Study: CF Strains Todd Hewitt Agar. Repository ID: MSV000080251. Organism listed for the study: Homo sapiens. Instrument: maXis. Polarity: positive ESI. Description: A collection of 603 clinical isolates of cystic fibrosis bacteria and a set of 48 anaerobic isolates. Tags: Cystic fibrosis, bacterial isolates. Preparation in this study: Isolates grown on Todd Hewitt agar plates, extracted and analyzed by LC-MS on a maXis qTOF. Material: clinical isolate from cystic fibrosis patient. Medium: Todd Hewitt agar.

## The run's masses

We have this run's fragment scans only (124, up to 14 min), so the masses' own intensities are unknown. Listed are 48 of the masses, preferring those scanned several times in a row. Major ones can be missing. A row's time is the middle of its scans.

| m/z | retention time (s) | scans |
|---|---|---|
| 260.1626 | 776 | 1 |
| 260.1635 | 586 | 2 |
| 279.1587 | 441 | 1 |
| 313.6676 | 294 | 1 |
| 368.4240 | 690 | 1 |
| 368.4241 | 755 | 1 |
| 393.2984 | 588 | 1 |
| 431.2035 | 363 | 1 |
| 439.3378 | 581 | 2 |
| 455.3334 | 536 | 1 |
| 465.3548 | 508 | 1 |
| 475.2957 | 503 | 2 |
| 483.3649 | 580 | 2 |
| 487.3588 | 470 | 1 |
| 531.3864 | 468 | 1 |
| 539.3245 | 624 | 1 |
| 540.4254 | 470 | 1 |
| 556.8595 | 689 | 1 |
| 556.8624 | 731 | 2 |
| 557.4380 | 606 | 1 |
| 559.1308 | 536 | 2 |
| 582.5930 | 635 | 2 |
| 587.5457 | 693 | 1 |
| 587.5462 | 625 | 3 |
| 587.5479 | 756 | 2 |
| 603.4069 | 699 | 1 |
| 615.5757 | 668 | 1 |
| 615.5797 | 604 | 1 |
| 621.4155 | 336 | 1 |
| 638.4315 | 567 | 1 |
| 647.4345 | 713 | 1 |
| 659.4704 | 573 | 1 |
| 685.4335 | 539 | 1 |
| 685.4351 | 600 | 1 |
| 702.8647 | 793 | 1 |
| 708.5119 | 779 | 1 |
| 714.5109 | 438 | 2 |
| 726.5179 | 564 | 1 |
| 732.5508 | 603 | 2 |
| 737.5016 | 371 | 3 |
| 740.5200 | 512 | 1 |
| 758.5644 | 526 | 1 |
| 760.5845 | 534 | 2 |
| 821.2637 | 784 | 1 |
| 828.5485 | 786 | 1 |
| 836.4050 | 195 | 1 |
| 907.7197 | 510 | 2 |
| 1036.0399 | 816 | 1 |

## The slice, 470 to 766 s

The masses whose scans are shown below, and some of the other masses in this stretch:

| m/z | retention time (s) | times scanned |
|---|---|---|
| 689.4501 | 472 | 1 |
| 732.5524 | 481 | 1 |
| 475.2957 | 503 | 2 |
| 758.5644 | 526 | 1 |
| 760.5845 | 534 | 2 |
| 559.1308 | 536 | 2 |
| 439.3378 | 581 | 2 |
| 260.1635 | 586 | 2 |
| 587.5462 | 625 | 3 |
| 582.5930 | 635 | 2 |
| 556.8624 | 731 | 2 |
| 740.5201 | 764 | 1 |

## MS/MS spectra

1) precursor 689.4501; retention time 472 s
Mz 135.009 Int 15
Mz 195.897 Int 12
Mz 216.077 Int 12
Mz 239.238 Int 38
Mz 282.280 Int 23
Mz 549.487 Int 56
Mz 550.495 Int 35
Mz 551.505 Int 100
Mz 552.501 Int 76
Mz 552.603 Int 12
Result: Formula: undetermined. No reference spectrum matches.

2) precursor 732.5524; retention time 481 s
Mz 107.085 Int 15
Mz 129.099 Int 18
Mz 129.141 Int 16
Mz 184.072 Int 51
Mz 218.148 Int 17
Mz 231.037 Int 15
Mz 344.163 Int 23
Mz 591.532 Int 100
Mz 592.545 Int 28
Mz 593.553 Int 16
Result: Precursor loses C2H8NO4P to 591.532. Composition C40H79NO8P+; not identified further.

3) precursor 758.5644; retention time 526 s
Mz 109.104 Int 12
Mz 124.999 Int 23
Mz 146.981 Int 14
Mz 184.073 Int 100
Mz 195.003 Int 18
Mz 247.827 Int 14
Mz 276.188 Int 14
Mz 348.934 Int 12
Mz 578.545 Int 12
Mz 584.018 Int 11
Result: Assigned ions: 184.073 C5H15NO4P+, 124.999 C2H6O4P+. Likely formula C42H80NO8P ([M+H]+, ion C42H81NO8P+). Confidence 0.70.

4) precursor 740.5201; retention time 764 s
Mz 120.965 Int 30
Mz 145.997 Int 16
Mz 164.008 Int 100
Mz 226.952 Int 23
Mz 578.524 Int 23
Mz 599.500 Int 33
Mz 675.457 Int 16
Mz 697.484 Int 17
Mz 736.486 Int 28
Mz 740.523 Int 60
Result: Precursor loses C2H8NO4P to 599.500. Tentatively the lipid PE 34:1 (C39H76NO8P, [M+Na]+). Confidence 0.57.

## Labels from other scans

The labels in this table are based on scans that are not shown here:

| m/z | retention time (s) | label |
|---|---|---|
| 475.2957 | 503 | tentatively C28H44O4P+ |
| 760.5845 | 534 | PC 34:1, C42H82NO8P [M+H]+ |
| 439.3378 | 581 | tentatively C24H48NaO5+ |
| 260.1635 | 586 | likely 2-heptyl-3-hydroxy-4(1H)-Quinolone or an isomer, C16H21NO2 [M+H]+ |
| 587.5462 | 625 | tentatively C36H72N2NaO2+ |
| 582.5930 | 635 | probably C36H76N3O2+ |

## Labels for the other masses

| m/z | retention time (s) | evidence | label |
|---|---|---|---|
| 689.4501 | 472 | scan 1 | unassigned |
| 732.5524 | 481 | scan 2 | probably C40H79NO8P+ |
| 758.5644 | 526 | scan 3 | probably C42H80NO8P [M+H]+ |
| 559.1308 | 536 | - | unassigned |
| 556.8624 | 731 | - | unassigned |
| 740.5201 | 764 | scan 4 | tentatively PE 34:1, C39H76NO8P [M+Na]+ |